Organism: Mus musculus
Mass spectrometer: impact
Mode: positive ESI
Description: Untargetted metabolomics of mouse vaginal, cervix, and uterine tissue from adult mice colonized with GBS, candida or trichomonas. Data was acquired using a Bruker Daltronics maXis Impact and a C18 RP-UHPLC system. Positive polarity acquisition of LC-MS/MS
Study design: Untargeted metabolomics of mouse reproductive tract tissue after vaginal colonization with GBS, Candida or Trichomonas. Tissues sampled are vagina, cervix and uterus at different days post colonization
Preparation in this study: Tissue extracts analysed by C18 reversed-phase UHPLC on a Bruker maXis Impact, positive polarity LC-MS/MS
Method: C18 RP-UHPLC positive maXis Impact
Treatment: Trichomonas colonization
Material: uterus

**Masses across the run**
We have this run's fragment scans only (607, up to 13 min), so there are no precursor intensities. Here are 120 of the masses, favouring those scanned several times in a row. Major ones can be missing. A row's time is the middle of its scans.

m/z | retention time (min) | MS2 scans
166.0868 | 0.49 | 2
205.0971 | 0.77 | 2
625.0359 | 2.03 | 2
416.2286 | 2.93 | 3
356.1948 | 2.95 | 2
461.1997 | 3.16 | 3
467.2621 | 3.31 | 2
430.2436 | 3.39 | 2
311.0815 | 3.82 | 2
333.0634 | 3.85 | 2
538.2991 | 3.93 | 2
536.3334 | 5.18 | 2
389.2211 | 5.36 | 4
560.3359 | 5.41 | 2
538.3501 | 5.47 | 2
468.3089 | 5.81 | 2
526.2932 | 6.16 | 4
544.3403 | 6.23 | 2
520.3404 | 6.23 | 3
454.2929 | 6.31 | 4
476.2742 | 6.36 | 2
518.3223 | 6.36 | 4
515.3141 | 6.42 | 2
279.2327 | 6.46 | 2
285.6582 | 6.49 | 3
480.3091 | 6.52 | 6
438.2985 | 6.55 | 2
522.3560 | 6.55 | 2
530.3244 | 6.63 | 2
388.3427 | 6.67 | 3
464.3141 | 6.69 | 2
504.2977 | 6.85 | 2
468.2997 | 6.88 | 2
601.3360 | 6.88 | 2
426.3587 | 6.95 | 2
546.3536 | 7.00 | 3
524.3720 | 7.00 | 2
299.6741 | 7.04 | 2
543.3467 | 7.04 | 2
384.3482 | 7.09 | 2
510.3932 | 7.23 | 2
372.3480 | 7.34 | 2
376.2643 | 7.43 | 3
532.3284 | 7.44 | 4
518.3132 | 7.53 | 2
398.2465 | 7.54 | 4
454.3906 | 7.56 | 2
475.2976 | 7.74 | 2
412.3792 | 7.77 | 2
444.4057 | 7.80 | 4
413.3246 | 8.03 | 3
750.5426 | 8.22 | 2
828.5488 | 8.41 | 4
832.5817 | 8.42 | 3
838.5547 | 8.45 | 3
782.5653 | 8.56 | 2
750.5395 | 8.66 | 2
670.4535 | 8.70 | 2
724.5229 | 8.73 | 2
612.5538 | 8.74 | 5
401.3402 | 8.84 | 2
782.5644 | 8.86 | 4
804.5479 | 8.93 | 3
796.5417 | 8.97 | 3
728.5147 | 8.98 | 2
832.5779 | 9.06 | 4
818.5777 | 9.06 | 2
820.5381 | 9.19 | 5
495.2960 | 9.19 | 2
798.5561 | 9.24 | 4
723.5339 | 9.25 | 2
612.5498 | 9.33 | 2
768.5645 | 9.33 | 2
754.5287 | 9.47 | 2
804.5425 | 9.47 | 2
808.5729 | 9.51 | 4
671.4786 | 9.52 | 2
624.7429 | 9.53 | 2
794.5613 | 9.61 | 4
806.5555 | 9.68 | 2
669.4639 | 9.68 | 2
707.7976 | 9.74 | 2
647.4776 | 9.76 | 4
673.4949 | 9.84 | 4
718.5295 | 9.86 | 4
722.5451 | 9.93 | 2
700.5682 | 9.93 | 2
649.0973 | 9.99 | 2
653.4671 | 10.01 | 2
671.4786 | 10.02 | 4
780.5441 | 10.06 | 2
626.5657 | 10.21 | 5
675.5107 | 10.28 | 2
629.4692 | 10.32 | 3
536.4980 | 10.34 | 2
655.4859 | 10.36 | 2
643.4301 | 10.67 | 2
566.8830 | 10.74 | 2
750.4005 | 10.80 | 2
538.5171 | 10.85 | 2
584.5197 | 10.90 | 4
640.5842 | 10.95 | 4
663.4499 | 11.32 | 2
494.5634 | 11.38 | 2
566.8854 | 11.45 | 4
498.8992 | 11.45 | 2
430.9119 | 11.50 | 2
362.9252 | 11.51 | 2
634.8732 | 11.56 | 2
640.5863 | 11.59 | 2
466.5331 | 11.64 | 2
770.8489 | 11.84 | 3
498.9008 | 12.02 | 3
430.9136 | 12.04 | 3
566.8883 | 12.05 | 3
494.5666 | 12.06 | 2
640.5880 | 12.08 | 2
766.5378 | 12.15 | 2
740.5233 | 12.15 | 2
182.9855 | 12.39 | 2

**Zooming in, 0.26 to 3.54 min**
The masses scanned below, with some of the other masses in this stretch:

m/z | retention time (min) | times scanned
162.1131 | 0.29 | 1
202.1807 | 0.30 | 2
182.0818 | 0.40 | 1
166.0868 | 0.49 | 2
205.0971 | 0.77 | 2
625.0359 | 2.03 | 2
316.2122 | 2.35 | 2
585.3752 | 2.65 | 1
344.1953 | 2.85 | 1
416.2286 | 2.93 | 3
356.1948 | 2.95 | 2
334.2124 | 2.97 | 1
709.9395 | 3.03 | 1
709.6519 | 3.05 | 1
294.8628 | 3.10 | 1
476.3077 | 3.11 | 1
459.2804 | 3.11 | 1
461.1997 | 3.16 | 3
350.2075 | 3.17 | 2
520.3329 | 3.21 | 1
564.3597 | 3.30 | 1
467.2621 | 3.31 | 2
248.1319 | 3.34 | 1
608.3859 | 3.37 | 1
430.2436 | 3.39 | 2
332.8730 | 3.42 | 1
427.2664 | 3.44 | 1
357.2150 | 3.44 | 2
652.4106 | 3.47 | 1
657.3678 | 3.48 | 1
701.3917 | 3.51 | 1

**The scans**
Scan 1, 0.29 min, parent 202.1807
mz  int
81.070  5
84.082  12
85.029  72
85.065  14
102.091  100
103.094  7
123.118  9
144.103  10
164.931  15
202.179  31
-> Likely 4-Hydroxy-1-(2-hydroxyethyl)-2,2,6,6-tetramethylpiperidine, CC1(C)CC(O)CC(C)(C)N1CCO (C11H23NO2, [M+H]+). Likely class: Piperidines.
Chance of each structure for C11H23NO2 [M+H]+:
4-Hydroxy-1-(2-hydroxyethyl)-2,2,6,6-tetramethylpiperidine, CC1(C)CC(O)CC(C)(C)N1CCO: 0.77
1-hydroxy-2,2,6-trimethyl-6-propylpiperidin-4-ol, CCCC1(C)CC(O)CC(C)(C)N1O: 0.03
none of these: 0.20

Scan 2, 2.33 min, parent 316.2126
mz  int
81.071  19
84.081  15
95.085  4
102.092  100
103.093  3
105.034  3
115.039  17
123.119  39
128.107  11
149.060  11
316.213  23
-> C16H30NO5+; most likely C16H29NO5 as [M+H]+. No structure assigned.
Chance of each structure for C16H29NO5 [M+H]+:
COC(=O)CCC(=O)OCCN1C(C)(C)CC(O)CC1(C)C: 0.11
CC1(C)CC(OC(=O)CCCC(=O)O)CC(C)(C)N1CCO (in silico): 0.03
COC(=O)CCC(=O)OC1CC(C)(C)N(CCO)C(C)(C)C1 (in silico): 0.03
none of these: 0.83

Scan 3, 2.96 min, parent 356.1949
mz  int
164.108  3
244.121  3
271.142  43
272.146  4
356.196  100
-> C18H27N3NaO3+; most likely C18H27N3O3 as [M+Na]+. No structure assigned. Another ion of the same compound would help confirm this.

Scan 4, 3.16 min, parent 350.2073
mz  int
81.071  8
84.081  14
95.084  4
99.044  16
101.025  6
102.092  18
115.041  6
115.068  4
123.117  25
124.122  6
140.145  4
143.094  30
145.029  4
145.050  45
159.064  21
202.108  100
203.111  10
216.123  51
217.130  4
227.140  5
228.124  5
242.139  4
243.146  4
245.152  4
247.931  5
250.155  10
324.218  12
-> C18H28N3O4+; most likely C18H27N3O4 as [M+H]+. No structure assigned. This scan alone may not settle the call.
Chance of each structure for C18H27N3O4 [M+H]+:
Leu-Ala-Phe, CC(C)CC(N)C(=O)NC(C)C(=O)NC(Cc1ccccc1)C(=O)O: 0.05
Phe-Ala-Ile, CCC(C)C(NC(=O)C(C)NC(=O)C(N)Cc1ccccc1)C(=O)O: 0.05
Phe-Ile-Ala, CCC(C)C(NC(=O)C(N)Cc1ccccc1)C(=O)NC(C)C(=O)O: 0.04
Ala-Phe-Leu, CC(C)CC(NC(=O)C(Cc1ccccc1)NC(=O)C(C)N)C(=O)O: 0.03
Phe-Leu-Ala, CC(C)CC(NC(=O)C(N)Cc1ccccc1)C(=O)NC(C)C(=O)O: 0.03
none of these: 0.80

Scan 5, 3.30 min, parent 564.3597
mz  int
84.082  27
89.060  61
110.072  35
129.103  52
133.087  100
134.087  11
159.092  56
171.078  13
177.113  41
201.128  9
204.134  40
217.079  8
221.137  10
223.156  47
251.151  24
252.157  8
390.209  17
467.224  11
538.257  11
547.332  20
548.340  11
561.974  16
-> Likely dodecaethylene glycol, OCCOCCOCCOCCOCCOCCOCCOCCOCCOCCOCCOCCO (C24H50O13, [M+NH4]+).

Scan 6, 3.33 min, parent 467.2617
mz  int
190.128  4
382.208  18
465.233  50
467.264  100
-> Tentative composition C24H36N4NaO4+. This scan alone may not settle the call.

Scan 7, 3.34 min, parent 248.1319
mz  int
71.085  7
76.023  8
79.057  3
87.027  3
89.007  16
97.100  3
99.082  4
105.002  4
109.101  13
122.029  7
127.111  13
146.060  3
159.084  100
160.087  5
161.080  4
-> Tentative composition C11H22NO3S+. Likely class: Carboxylic acids and derivatives. This scan alone may not settle the call.

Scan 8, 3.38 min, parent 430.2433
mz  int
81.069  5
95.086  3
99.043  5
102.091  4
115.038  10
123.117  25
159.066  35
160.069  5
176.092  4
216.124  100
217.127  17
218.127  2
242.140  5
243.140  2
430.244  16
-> Likely COC(=O)CCC(=O)OCCN1C(C)(C)CC(OC(=O)CCC(=O)OC)CC1(C)C (C21H35NO8, [M+H]+). Likely class: Carboxylic acids and derivatives.
Chance of each structure for C21H35NO8 [M+H]+:
COC(=O)CCC(=O)OCCN1C(C)(C)CC(OC(=O)CCC(=O)OC)CC1(C)C: 0.78
none of these: 0.22

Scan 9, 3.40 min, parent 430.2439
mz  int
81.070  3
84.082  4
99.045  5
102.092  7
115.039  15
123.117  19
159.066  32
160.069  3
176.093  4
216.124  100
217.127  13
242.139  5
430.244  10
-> Likely COC(=O)CCC(=O)OCCN1C(C)(C)CC(OC(=O)CCC(=O)OC)CC1(C)C (C21H35NO8, [M+H]+). Likely class: Carboxylic acids and derivatives.
Chance of each structure for C21H35NO8 [M+H]+:
COC(=O)CCC(=O)OCCN1C(C)(C)CC(OC(=O)CCC(=O)OC)CC1(C)C: 0.78
none of these: 0.22

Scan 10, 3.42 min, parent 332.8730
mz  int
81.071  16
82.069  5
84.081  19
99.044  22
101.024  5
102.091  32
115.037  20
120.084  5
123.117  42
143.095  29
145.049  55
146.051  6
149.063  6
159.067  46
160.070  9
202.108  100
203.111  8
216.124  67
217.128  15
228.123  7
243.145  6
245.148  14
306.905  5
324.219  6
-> Low-mass fragments fit 123.117 C9H15+, 84.081 C5H10N+. Commonly read as 84.081 (lysine or pipecolate immonium), though other structures fit. No formula scored well. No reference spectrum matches.

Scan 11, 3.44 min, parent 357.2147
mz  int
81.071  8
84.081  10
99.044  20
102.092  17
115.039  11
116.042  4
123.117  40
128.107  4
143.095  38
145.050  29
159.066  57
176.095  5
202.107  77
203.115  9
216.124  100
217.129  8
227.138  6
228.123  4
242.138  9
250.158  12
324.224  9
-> Probably not a sample metabolite as such: magnesium adduct ion, MgC17H34N2O2Cl+.

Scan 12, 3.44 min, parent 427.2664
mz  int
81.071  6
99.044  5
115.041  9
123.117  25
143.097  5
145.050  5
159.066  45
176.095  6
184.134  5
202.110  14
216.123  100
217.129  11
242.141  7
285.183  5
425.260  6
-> Low-mass fragments fit 123.117 C9H15+, 99.044 C5H7O2+. No formula scored well. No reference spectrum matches.

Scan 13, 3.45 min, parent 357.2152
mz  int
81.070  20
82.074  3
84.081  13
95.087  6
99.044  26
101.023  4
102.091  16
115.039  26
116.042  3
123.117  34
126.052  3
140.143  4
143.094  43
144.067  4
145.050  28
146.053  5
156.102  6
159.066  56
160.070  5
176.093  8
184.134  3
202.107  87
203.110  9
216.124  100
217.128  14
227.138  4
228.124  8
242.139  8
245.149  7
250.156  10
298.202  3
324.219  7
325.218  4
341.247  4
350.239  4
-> Probably not a sample metabolite as such: magnesium adduct ion, MgC17H34N2O2Cl+.

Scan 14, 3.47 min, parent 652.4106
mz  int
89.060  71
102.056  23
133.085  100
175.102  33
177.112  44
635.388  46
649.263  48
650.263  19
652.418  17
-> The ion is C28H62NO15+. This scan alone may not settle the call.

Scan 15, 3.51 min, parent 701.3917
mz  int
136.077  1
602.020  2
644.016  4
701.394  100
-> Tentative composition C30H62NaO16+. Another ion of the same compound would help confirm this.

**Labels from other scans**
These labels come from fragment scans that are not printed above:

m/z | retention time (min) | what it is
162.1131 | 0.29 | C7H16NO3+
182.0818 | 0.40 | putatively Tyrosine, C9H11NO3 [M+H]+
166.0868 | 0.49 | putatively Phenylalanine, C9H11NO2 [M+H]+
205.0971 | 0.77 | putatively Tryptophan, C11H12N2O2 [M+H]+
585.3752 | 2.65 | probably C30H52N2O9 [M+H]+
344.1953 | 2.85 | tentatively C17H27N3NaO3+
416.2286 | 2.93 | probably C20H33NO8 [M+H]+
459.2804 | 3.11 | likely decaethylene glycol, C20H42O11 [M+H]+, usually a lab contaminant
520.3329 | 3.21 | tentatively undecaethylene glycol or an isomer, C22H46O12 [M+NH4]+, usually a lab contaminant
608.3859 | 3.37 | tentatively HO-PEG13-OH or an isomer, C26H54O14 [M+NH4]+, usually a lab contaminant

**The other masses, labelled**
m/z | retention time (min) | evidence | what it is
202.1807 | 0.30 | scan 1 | likely 4-Hydroxy-1-(2-hydroxyethyl)-2,2,6,6-tetramethylpiperidine, C11H23NO2 [M+H]+, usually a lab contaminant
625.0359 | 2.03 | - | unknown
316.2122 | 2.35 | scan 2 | probably C16H29NO5 [M+H]+
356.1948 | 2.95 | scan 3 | probably C18H27N3O3 [M+Na]+
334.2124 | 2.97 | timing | probably [M+H]+ of the molecule that gives 356.1948 (C18H27N3O3)
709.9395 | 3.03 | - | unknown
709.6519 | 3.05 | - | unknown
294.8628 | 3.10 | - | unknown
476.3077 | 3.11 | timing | probably [M+NH4]+ of the molecule that gives 459.2804 (likely decaethylene glycol), usually a lab contaminant
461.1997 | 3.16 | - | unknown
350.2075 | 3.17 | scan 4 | probably C18H27N3O4 [M+H]+
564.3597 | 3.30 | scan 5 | likely dodecaethylene glycol, C24H50O13 [M+NH4]+, usually a lab contaminant
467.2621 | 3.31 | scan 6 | tentatively C24H36N4NaO4+
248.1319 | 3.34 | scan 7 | tentatively C11H22NO3S+
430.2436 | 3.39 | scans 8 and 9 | likely COC(=O)CCC(=O)OCCN1C(C)(C)CC(OC(=O)CCC(=O)OC)CC1(C)C, C21H35NO8 [M+H]+, usually a lab contaminant
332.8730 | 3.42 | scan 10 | unknown
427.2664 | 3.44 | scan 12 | unknown
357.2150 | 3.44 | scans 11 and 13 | probably a magnesium adduct ion
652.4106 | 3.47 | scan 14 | probably C28H62NO15+, in a PEG-type series, so probably a contaminant
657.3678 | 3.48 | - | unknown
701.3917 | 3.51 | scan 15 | tentatively C30H62NaO16+

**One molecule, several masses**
- At 2.95 min, 2 masses probably come from one molecule, C18H27N3O3: 356.1948 [M+Na]+ and 334.2124 [M+H]+.
- At 3.11 min, 2 masses probably come from one molecule, likely decaethylene glycol (C20H42O11), usually a lab contaminant: 459.2804 [M+H]+ and 476.3077 [M+NH4]+.